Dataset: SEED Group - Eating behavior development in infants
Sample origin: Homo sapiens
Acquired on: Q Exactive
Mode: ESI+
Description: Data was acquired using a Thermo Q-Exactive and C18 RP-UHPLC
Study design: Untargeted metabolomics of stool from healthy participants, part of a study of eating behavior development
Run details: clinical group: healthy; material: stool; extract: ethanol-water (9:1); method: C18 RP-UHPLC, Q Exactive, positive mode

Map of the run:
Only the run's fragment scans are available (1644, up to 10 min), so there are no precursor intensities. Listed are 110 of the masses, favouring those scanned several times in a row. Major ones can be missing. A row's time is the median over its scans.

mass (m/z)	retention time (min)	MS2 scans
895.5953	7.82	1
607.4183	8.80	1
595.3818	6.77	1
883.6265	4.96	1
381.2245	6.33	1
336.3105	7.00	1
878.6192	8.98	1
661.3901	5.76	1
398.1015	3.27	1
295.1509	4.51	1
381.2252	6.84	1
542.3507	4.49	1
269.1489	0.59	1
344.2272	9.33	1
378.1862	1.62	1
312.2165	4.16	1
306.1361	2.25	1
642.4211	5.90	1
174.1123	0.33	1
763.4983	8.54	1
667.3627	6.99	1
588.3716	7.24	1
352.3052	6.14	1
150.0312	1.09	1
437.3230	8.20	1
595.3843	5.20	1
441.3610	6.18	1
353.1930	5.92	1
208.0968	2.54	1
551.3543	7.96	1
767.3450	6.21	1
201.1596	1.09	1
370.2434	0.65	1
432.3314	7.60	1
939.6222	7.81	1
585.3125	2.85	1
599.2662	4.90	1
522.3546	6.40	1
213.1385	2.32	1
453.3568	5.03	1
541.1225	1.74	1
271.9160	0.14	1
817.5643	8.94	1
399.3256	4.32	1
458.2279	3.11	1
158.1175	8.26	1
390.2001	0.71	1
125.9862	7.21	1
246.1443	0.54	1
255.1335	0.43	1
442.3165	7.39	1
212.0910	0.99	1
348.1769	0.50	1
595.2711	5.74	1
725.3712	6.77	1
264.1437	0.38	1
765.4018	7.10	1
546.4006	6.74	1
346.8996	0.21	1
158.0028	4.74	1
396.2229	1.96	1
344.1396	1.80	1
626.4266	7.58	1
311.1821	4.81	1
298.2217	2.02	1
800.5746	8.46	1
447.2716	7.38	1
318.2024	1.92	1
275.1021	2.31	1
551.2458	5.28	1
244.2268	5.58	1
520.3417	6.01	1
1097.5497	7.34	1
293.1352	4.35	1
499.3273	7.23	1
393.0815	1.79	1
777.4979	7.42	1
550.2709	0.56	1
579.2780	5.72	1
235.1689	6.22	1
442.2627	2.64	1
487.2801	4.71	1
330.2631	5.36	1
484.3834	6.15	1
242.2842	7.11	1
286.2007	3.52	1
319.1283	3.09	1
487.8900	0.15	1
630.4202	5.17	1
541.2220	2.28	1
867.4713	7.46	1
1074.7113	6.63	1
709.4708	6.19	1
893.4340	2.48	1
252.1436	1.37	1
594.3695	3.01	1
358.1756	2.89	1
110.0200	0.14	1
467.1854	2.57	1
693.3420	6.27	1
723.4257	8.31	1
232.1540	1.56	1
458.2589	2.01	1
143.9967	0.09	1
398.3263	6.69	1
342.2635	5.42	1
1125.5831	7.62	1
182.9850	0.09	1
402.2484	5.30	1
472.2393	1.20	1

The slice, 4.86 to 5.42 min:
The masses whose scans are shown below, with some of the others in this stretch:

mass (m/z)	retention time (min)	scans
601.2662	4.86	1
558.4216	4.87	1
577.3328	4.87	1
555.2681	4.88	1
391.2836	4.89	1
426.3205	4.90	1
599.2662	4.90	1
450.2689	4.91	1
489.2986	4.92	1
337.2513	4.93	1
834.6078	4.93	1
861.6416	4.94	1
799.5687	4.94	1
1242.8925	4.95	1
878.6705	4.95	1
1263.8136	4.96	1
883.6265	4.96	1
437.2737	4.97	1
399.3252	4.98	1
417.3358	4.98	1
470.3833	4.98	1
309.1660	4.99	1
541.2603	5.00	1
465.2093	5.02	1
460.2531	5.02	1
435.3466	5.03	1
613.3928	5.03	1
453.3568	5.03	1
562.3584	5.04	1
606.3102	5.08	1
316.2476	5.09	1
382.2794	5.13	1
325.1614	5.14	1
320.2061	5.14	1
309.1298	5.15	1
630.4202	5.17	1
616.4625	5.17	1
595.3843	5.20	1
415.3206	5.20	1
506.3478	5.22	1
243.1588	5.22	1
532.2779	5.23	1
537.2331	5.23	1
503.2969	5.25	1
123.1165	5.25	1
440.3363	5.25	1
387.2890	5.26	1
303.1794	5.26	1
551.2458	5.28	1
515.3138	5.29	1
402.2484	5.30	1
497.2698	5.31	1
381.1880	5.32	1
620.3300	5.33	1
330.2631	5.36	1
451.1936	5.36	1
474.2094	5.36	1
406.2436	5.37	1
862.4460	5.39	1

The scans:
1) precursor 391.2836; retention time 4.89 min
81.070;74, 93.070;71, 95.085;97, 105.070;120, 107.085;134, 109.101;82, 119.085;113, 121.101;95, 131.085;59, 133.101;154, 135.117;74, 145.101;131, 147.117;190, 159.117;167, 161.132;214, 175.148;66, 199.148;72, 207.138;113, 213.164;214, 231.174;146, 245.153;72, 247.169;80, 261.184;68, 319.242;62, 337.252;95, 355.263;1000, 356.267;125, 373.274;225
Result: [M+H-H2O]+ of cholic acid (C24H40O5); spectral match. CC(CCC(=O)O)C1CCC2C3C(O)CC4CC(O)CCC4(C)C3CC(O)C12C Could also be CC(CCC(=O)O)C1CCC2(O)C3C(O)CC4CC(O)CCC4(C)C3CCC12C.
Peak assignments:
373.274 C24H37O3+
355.263 C24H35O2+
337.252 C24H33O+
319.242 C24H31+
261.184 C17H25O2+
247.169 C16H23O2+
245.153 C16H21O2+
231.174 C16H23O+
213.164 C16H21+
207.138 C13H19O2+
199.148 C15H19+
175.148 C13H19+
161.132 C12H17+
159.117 C12H15+
147.117 C11H15+
145.101 C11H13+
135.117 C10H15+
131.085 C10H11+
121.101 C9H13+
119.085 C9H11+
109.101 C8H13+
107.085 C8H11+
105.070 C8H9+

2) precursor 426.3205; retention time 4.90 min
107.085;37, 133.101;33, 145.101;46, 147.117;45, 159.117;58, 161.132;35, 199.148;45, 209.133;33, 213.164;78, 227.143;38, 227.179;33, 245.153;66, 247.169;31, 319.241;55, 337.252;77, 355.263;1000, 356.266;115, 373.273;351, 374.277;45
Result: Elutes with scan 1, and together they fit one molecule, C24H40O5, as [M+H-H2O]+ there and [M+NH4]+ here. [M+NH4]+, C24H40O5, CC(CCC(=O)O)C1CCC2C3C(O)CC4CC(O)CCC4(C)C3CC(O)C12C, cholic acid [level 2].
Peak assignments:
373.273 C24H37O3+
355.263 C24H35O2+
337.252 C24H33O+
227.179 C17H23+
227.143 C16H19O+
213.164 C16H21+
209.133 C16H17+
199.148 C15H19+
161.132 C12H17+
159.117 C12H15+
147.117 C11H15+
145.101 C11H13+
107.085 C8H11+

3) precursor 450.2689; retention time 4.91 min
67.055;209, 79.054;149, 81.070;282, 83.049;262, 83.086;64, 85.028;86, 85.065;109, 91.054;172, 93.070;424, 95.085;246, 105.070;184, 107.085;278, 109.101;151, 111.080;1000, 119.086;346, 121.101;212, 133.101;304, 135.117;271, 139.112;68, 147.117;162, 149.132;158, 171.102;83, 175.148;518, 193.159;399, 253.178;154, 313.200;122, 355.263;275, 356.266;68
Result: Likely formula C21H36O9 ([M+NH4]+, ion C21H40NO9+). Confidence 0.98.
Peak assignments:
313.200 C17H29O5+
193.159 C13H21O+
175.148 C13H19+
171.102 C9H15O3+
149.132 C11H17+
147.117 C11H15+
139.112 C9H15O+
135.117 C10H15+
121.101 C9H13+
119.086 C9H11+
111.080 C7H11O+
109.101 C8H13+
107.085 C8H11+
105.070 C8H9+
95.085 C7H11+
93.070 C7H9+
91.054 C7H7+
85.065 C5H9O+
85.028 C4H5O2+
83.086 C6H11+
83.049 C5H7O+
81.070 C6H9+
79.054 C6H7+
67.055 C5H7+

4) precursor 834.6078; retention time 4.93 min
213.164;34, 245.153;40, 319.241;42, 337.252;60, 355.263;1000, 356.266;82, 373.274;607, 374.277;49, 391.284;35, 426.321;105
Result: Elutes with scan 1, and together they fit one molecule, C24H40O5, as [M+H-H2O]+ there and [2M+NH4]+ here. That would make the ion C48H84NO10+.
Peak assignments:
426.321 C24H44NO5+
373.274 C24H37O3+
355.263 C24H35O2+
337.252 C24H33O+
319.241 C24H31+
245.153 C16H21O2+

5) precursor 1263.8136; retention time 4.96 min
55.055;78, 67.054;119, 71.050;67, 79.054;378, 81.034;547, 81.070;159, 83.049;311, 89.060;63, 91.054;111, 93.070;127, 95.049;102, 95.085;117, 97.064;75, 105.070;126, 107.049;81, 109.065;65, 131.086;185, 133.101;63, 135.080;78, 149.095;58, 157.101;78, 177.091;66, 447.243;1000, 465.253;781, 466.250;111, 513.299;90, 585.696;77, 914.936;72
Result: Fragments with one fitting formula: 157.101 C12H13+, 135.080 C9H11O+, 131.086 C10H11+, 109.065 C7H9O+, 107.049 C7H7O+, 105.070 C8H9+, 97.064 C6H9O+, 95.085 C7H11+, 95.049 C6H7O+, 93.070 C7H9+, 91.054 C7H7+, 89.060 C4H9O2+, 83.049 C5H7O+, 81.070 C6H9+, 81.034 C5H5O+, 79.054 C6H7+, 71.050 C4H7O+, 67.054 C5H7+, 55.055 C4H7+. Formula: undetermined. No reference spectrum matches.

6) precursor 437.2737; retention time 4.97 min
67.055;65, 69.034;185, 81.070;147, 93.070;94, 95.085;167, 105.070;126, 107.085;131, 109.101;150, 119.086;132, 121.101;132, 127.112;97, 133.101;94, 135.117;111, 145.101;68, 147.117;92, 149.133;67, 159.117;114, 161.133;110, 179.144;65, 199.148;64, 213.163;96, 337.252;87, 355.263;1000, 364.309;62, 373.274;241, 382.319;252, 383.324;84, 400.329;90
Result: Fragments with one fitting formula: 159.117 C12H15+, 149.133 C11H17+, 147.117 C11H15+, 145.101 C11H13+, 135.117 C10H15+, 127.112 C8H15O+, 121.101 C9H13+, 119.086 C9H11+, 109.101 C8H13+, 107.085 C8H11+, 105.070 C8H9+, 95.085 C7H11+, 93.070 C7H9+, 81.070 C6H9+, 69.034 C4H5O+, 67.055 C5H7+. Formula: undetermined. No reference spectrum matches.

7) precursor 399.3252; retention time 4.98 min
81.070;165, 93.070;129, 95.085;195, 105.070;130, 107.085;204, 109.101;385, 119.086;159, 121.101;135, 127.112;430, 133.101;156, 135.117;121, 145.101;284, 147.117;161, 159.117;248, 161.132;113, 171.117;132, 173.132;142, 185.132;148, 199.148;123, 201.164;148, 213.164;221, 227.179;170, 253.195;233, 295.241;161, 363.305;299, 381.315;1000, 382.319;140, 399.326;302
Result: Composition C27H43O2+; not identified further. Confidence 1.00.
Peak assignments:
399.326 C27H43O2+ precursor
381.315 C27H41O+
363.305 C27H39+
295.241 C22H31+
253.195 C19H25+
227.179 C17H23+
213.164 C16H21+
201.164 C15H21+
199.148 C15H19+
185.132 C14H17+
173.132 C13H17+
171.117 C13H15+
161.132 C12H17+
159.117 C12H15+
147.117 C11H15+
145.101 C11H13+
135.117 C10H15+
127.112 C8H15O+
121.101 C9H13+
119.086 C9H11+
109.101 C8H13+
107.085 C8H11+
105.070 C8H9+
95.085 C7H11+
93.070 C7H9+
81.070 C6H9+

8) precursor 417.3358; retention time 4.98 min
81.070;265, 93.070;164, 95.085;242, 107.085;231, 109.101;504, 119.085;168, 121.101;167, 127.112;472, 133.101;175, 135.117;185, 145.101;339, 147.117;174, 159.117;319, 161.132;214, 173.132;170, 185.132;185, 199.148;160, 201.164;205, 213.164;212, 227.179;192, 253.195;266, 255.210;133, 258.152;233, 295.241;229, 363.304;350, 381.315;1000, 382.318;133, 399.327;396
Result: Composition C27H45O3+; not identified further. Confidence 1.00.
Peak assignments:
399.327 C27H43O2+
381.315 C27H41O+
363.304 C27H39+
255.210 C19H27+
227.179 C17H23+
213.164 C16H21+
201.164 C15H21+
199.148 C15H19+
185.132 C14H17+
173.132 C13H17+
161.132 C12H17+
159.117 C12H15+
147.117 C11H15+
145.101 C11H13+
135.117 C10H15+
127.112 C8H15O+
121.101 C9H13+
119.085 C9H11+
109.101 C8H13+
107.085 C8H11+
95.085 C7H11+
93.070 C7H9+
81.070 C6H9+

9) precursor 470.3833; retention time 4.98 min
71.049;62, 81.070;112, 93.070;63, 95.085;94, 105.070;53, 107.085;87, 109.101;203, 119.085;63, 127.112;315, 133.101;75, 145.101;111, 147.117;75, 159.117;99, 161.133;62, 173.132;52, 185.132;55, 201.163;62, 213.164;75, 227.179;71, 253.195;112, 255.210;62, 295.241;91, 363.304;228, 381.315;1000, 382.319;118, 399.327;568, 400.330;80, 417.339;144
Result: Likely formula C27H48O5 ([M+NH4]+, ion C27H52NO5+). Confidence 0.98.
Possible structures for C27H48O5 [M+NH4]+ (probability):
5beta-Bufol, CC(CCCC(C)(O)CO)C1CCC2C3C(O)CC4CC(O)CCC4(C)C3CC(O)C12C, p=14%
5b-Cholestane-3a,7a,12a,24,25-pentol, CC(CCC(O)C(C)(C)O)C1CCC2C3C(O)CC4CC(O)CCC4(C)C3CC(O)C12C, p=8%
5b-Cholestane-3a,7a,12a,23R,25-pentol, CC(CC(O)CC(C)(C)O)C1CCC2C3C(O)CC4CC(O)CCC4(C)C3CC(O)C12C, p=5%
5beta-cholestane-3alpha,7alpha,12alpha,24,26-pentol, CC(CO)C(O)CCC(C)C1CCC2C3C(O)CC4CC(O)CCC4(C)C3CC(O)C12C, p=4%
none of these, p=69%
Peak assignments:
399.327 C27H43O2+
381.315 C27H41O+
255.210 C19H27+
253.195 C19H25+
227.179 C17H23+
213.164 C16H21+
201.163 C15H21+
185.132 C14H17+
173.132 C13H17+
161.133 C12H17+
159.117 C12H15+
147.117 C11H15+
145.101 C11H13+
127.112 C8H15O+
119.085 C9H11+
109.101 C8H13+
107.085 C8H11+
105.070 C8H9+
95.085 C7H11+
93.070 C7H9+
81.070 C6H9+
71.049 C4H7O+

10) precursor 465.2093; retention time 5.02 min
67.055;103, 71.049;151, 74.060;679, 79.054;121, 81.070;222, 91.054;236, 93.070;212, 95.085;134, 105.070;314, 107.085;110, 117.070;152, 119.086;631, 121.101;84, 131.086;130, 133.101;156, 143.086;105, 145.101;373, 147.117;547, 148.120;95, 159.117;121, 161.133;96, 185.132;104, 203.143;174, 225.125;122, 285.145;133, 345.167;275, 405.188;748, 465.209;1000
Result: Likely formula C22H34O9 ([M+Na]+, ion C22H34NaO9+). Confidence 0.97.
Peak assignments:
465.209 C22H34NaO9+ precursor
405.188 C20H30NaO7+
345.167 C18H26NaO5+
285.145 C16H22NaO3+
225.125 C14H18NaO+
203.143 C14H19O+
185.132 C14H17+
161.133 C12H17+
159.117 C12H15+
147.117 C11H15+
145.101 C11H13+
143.086 C11H11+
131.086 C10H11+
121.101 C9H13+
119.086 C9H11+
117.070 C9H9+
107.085 C8H11+
105.070 C8H9+
95.085 C7H11+
93.070 C7H9+
91.054 C7H7+
81.070 C6H9+
79.054 C6H7+
71.049 C4H7O+
67.055 C5H7+

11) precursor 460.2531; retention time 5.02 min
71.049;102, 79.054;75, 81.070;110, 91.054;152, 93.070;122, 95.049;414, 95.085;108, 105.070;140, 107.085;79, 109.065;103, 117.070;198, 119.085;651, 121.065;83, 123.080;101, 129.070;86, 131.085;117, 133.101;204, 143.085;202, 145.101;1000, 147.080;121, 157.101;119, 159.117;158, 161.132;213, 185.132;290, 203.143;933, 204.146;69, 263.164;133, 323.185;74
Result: Appears at about the same time as scan 10, and the two masses fit one molecule, C22H34O9, as [M+Na]+ there and [M+NH4]+ here. The ion is then C22H38NO9+.
Peak assignments:
323.185 C18H27O5+
263.164 C16H23O3+
203.143 C14H19O+
185.132 C14H17+
161.132 C12H17+
159.117 C12H15+
157.101 C12H13+
147.080 C10H11O+
145.101 C11H13+
143.085 C11H11+
131.085 C10H11+
129.070 C10H9+
123.080 C8H11O+
121.065 C8H9O+
119.085 C9H11+
117.070 C9H9+
109.065 C7H9O+
107.085 C8H11+
105.070 C8H9+
95.085 C7H11+
95.049 C6H7O+
93.070 C7H9+
91.054 C7H7+
81.070 C6H9+
79.054 C6H7+
71.049 C4H7O+

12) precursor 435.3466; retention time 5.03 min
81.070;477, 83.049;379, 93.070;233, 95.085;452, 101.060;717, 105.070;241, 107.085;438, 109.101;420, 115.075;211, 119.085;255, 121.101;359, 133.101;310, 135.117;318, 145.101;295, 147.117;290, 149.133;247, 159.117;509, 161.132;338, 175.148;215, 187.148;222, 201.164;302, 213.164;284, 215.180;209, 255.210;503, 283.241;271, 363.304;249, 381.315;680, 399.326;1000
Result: Composition C27H47O4+; not identified further. Confidence 1.00.
Peak assignments:
399.326 C27H43O2+
381.315 C27H41O+
363.304 C27H39+
215.180 C16H23+
213.164 C16H21+
201.164 C15H21+
187.148 C14H19+
175.148 C13H19+
161.132 C12H17+
159.117 C12H15+
149.133 C11H17+
147.117 C11H15+
145.101 C11H13+
135.117 C10H15+
121.101 C9H13+
119.085 C9H11+
115.075 C6H11O2+
109.101 C8H13+
107.085 C8H11+
105.070 C8H9+
101.060 C5H9O2+
95.085 C7H11+
93.070 C7H9+
83.049 C5H7O+
81.070 C6H9+

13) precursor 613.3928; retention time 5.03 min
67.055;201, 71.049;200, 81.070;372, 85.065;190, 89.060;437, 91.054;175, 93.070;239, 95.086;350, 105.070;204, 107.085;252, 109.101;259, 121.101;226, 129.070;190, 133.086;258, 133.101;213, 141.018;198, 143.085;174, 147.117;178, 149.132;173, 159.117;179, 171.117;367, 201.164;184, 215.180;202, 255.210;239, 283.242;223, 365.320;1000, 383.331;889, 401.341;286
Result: Likely formula C33H56O10 ([M+H]+, ion C33H57O10+). Confidence 0.90.
Peak assignments:
401.341 C27H45O2+
383.331 C27H43O+
283.242 C21H31+
255.210 C19H27+
215.180 C16H23+
201.164 C15H21+
171.117 C13H15+
159.117 C12H15+
149.132 C11H17+
147.117 C11H15+
143.085 C11H11+
141.018 C6H5O4+
129.070 C10H9+
121.101 C9H13+
109.101 C8H13+
107.085 C8H11+
105.070 C8H9+
95.086 C7H11+
93.070 C7H9+
91.054 C7H7+
89.060 C4H9O2+
85.065 C5H9O+
81.070 C6H9+
71.049 C4H7O+
67.055 C5H7+

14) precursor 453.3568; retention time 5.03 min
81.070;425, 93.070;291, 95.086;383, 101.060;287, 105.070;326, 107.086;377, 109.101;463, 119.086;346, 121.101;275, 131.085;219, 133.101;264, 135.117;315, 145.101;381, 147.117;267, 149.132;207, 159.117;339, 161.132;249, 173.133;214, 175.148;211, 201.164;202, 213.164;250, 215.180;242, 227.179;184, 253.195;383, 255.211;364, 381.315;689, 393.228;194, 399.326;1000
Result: Appears at about the same time as scan 9, and the two masses fit one molecule, C27H48O5, as [M+NH4]+ there and [M+H]+ here. [M+H]+ of C27H48O5. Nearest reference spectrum 5beta-Bufol, C1(O)CCC2(C)C(C1)CC(O)C1C2CC(O)C2(C)C(C(C)CCCC(C)(O)CO)CCC12; the fit is partial, so an isomer is as likely. Could also be Latimerol (CC(CCCC(CO)CO)C1CCC2C3C(O)CC4CC(O)CCC4(C)C3CC(O)C12C).
Peak assignments:
399.326 C27H43O2+
381.315 C27H41O+
227.179 C17H23+
215.180 C16H23+
213.164 C16H21+
201.164 C15H21+
175.148 C13H19+
173.133 C13H17+
161.132 C12H17+
159.117 C12H15+
149.132 C11H17+
147.117 C11H15+
145.101 C11H13+
135.117 C10H15+
131.085 C10H11+
121.101 C9H13+
119.086 C9H11+
109.101 C8H13+
107.086 C8H11+
105.070 C8H9+
95.086 C7H11+

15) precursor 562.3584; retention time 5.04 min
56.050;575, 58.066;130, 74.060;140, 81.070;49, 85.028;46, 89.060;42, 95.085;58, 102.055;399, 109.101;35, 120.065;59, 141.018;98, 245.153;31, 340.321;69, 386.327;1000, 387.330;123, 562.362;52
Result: Precursor loses C6H8O6 to 386.327. Tentative formulas, best first: C28H52NO10+, score 0.81. If C28H52NO10+: fragment formulas: 386.327 C22H44NO4+, 340.321 C21H42NO2+, 141.018 C6H5O4+, 95.085 C7H11+, 89.060 C4H9O2+, 85.028 C4H5O2+, 81.070 C6H9+. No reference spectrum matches.

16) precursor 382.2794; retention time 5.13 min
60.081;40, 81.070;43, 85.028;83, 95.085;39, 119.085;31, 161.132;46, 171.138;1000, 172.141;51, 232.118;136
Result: [M+NH4]+ of C18H36O7; best candidate, uncertain: CCCCCCCC(=O)OCCOCCOCCOCCOCCO. Confidence 0.64.
Possible structures for C18H36O7 [M+NH4]+ (probability):
CCCCCCCC(=O)OCCOCCOCCOCCOCCO, p=64%
none of these, p=36%
Peak assignments:
171.138 C10H19O2+
161.132 C12H17+
85.028 C4H5O2+
81.070 C6H9+

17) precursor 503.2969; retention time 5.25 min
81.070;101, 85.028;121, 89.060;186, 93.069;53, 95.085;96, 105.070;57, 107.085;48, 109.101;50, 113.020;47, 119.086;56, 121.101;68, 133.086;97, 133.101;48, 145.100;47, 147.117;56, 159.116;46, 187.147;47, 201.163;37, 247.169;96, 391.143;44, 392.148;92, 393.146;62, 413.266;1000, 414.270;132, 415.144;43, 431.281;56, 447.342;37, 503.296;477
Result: Likely formula C27H44O7 ([M+Na]+, ion C27H44NaO7+). Confidence 0.97.
Possible structures for C27H44O7 [M+Na]+ (probability):
CCOC(=O)OC1CCC2(C)C(C1)CC(O)C1C2CC(O)C2(C)C(C(C)CCC(=O)O)CCC12, p=20%
none of these, p=80%
Peak assignments:
503.296 C27H44NaO7+ precursor
413.266 C24H38NaO4+
247.169 C16H23O2+
159.116 C12H15+
147.117 C11H15+
145.100 C11H13+
121.101 C9H13+
119.086 C9H11+
113.020 C3H6NaO3+
109.101 C8H13+
107.085 C8H11+
105.070 C8H9+
95.085 C7H11+
93.069 C7H9+
85.028 C4H5O2+
81.070 C6H9+

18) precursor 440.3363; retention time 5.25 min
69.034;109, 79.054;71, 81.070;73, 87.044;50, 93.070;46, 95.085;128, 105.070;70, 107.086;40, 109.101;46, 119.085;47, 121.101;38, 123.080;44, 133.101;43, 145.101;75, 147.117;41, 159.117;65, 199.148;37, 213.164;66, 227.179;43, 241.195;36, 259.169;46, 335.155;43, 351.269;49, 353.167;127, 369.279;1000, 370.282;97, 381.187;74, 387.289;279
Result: Likely Homocholic acid, CC(CCCC(=O)O)C1CCC2C3C(O)CC4CC(O)CCC4(C)C3CC(O)C12C or a close isomer (C25H42O5, [M+NH4]+). Confidence 0.70.
Peak assignments:
387.289 C25H39O3+
369.279 C25H37O2+
351.269 C25H35O+
227.179 C17H23+
213.164 C16H21+
159.117 C12H15+
147.117 C11H15+
145.101 C11H13+
123.080 C8H11O+
119.085 C9H11+
109.101 C8H13+
107.086 C8H11+
105.070 C8H9+
95.085 C7H11+
93.070 C7H9+
87.044 C4H7O2+
81.070 C6H9+
79.054 C6H7+
69.034 C4H5O+

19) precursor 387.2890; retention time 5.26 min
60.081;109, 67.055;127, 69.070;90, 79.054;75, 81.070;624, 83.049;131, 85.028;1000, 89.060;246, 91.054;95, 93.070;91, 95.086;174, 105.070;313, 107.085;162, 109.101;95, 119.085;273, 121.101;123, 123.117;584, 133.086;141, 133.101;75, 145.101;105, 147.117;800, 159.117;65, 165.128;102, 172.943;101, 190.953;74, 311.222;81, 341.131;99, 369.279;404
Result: Comes out with scan 18, and the two masses fit one molecule, C25H42O5, as [M+NH4]+ there and [M+H-2H2O]+ here. The ion is then C25H39O3+.
Peak assignments:
369.279 C25H37O2+
165.128 C11H17O+
159.117 C12H15+
147.117 C11H15+
145.101 C11H13+
123.117 C9H15+
121.101 C9H13+
119.085 C9H11+
109.101 C8H13+
107.085 C8H11+
105.070 C8H9+
95.086 C7H11+
93.070 C7H9+
91.054 C7H7+
85.028 C4H5O2+
83.049 C5H7O+
81.070 C6H9+
79.054 C6H7+
69.070 C5H9+
67.055 C5H7+

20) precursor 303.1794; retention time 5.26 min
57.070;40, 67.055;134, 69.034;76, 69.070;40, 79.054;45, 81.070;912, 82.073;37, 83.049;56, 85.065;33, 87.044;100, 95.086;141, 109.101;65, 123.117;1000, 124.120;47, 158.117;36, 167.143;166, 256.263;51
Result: Likely formula C15H26O6 ([M+H]+, ion C15H27O6+). Confidence 0.93.
Peak assignments:
167.143 C11H19O+
123.117 C9H15+
109.101 C8H13+
95.086 C7H11+
87.044 C4H7O2+
83.049 C5H7O+
81.070 C6H9+
79.054 C6H7+
69.034 C4H5O+
67.055 C5H7+
57.070 C4H9+

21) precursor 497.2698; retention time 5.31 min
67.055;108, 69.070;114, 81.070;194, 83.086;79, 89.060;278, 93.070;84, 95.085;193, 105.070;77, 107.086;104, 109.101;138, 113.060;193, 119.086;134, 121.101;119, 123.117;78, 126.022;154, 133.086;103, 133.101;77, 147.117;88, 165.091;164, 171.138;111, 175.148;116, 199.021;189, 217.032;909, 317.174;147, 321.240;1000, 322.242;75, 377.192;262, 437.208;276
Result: Likely formula C24H42O9 ([M+Na]+, ion C24H42NaO9+). Confidence 0.97.
Peak assignments:
321.240 C18H34NaO3+
317.174 C17H26NaO4+
217.032 C6H10NaO7+
199.021 C6H8NaO6+
175.148 C13H19+
171.138 C10H19O2+
165.091 C10H13O2+
147.117 C11H15+
123.117 C9H15+
121.101 C9H13+
119.086 C9H11+
113.060 C6H9O2+
109.101 C8H13+
107.086 C8H11+
105.070 C8H9+
95.085 C7H11+
93.070 C7H9+
89.060 C4H9O2+
83.086 C6H11+
81.070 C6H9+
69.070 C5H9+
67.055 C5H7+

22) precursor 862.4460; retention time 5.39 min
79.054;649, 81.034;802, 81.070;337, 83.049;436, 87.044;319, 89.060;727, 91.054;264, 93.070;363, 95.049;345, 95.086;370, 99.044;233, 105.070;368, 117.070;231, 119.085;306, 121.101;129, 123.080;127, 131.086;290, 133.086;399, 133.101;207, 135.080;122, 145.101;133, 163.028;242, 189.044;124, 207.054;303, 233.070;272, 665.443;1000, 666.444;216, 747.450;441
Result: Fragments with one fitting formula: 145.101 C11H13+, 135.080 C9H11O+, 131.086 C10H11+, 123.080 C8H11O+, 121.101 C9H13+, 119.085 C9H11+, 117.070 C9H9+, 105.070 C8H9+, 99.044 C5H7O2+, 95.086 C7H11+, 95.049 C6H7O+, 93.070 C7H9+, 91.054 C7H7+, 89.060 C4H9O2+, 87.044 C4H7O2+, 83.049 C5H7O+, 81.070 C6H9+, 81.034 C5H5O+, 79.054 C6H7+. Often a marker: 91.054 (benzyl or tropylium), 89.060 (polyethylene glycol unit); isomers are possible. Formula: undetermined. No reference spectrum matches.

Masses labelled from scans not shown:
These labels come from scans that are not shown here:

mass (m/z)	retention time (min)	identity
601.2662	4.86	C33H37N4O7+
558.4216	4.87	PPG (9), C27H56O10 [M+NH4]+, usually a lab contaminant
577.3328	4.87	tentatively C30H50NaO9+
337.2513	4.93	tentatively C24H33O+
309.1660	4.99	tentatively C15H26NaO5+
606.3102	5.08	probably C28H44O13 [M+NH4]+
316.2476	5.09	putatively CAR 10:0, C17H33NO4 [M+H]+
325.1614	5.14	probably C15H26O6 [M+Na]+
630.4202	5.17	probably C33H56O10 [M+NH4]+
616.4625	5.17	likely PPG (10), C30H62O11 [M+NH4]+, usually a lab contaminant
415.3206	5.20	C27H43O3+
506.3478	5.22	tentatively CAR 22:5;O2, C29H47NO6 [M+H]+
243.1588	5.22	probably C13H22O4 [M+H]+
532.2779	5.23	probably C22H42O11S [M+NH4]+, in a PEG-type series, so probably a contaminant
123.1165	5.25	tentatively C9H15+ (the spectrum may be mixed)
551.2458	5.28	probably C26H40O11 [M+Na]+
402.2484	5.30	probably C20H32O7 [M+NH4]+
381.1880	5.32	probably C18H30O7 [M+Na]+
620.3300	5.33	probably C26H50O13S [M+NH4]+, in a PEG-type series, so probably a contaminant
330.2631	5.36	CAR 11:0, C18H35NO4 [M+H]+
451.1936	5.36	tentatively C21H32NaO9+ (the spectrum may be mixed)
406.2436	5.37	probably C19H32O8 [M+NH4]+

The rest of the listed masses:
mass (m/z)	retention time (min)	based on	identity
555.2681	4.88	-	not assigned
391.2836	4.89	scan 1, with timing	probably [M+H-H2O]+ of the molecule that gives 426.3205 (putatively cholic acid)
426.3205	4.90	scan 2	putatively cholic acid, C24H40O5 [M+NH4]+
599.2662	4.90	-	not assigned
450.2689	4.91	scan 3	probably C21H36O9 [M+NH4]+
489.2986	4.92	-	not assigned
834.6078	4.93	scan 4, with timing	probably [2M+NH4]+ of the molecule that gives 426.3205 (putatively cholic acid)
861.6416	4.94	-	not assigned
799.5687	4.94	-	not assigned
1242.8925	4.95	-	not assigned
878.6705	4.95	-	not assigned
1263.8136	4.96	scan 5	not assigned
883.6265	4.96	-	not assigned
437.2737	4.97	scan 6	not assigned
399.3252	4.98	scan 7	C27H43O2+
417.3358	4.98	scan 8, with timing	probably [M+H-2H2O]+ of the molecule that gives 453.3568 (tentatively 5beta-Bufol or an isomer)
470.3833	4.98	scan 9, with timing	probably [M+NH4]+ of the molecule that gives 453.3568 (tentatively 5beta-Bufol or an isomer)
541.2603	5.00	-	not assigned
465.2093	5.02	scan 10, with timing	probably [M+Na]+ of the molecule that gives 460.2531 (C22H34O9)
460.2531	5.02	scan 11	probably C22H34O9 [M+NH4]+
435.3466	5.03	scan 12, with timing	probably [M+H-H2O]+ of the molecule that gives 453.3568 (tentatively 5beta-Bufol or an isomer)
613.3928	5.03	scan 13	probably C33H56O10 [M+H]+
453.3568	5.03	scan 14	tentatively 5beta-Bufol or an isomer, C27H48O5 [M+H]+
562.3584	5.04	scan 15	not assigned
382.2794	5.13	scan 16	tentatively CCCCCCCC(=O)OCCOCCOCCOCCOCCO, C18H36O7 [M+NH4]+, usually a lab contaminant
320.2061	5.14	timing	probably [M+NH4]+ of the molecule that gives 325.1614 (C15H26O6)
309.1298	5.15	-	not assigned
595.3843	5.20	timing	probably [M+H-H2O]+ of the molecule that gives 630.4202 (C33H56O10)
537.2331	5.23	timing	probably [M+Na]+ of the molecule that gives 532.2779 (C22H42O11S), in a PEG-type series, so probably a contaminant
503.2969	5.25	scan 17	probably C27H44O7 [M+Na]+
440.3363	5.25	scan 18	likely Homocholic acid or an isomer, C25H42O5 [M+NH4]+
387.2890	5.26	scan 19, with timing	probably [M+H-2H2O]+ of the molecule that gives 440.3363 (likely Homocholic acid or an isomer)
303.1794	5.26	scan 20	probably C15H26O6 [M+H]+
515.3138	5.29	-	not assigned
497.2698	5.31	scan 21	probably C24H42O9 [M+Na]+
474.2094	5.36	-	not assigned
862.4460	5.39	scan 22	not assigned

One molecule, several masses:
- At 4.90 min, 3 masses probably come from one molecule, putatively cholic acid (C24H40O5): 426.3205 [M+NH4]+, 391.2836 [M+H-H2O]+ and 834.6078 [2M+NH4]+.
- At 5.02 min, 2 masses probably come from one molecule, C22H34O9: 460.2531 [M+NH4]+ and 465.2093 [M+Na]+.
- At 5.03 min, 4 masses probably come from one molecule, tentatively 5beta-Bufol or an isomer (C27H48O5): 453.3568 [M+H]+, 470.3833 [M+NH4]+, 435.3466 [M+H-H2O]+ and 417.3358 [M+H-2H2O]+.
- At 5.14 min, 2 masses probably come from one molecule, C15H26O6: 325.1614 [M+Na]+ and 320.2061 [M+NH4]+.
- At 5.17 min, 2 masses probably come from one molecule, C33H56O10: 630.4202 [M+NH4]+ and 595.3843 [M+H-H2O]+.
- At 5.23 min, 2 masses probably come from one molecule, C22H42O11S, in a PEG-type series, so probably a contaminant: 532.2779 [M+NH4]+ and 537.2331 [M+Na]+.
- At 5.25 min, 2 masses probably come from one molecule, likely Homocholic acid or an isomer (C25H42O5): 440.3363 [M+NH4]+ and 387.2890 [M+H-2H2O]+.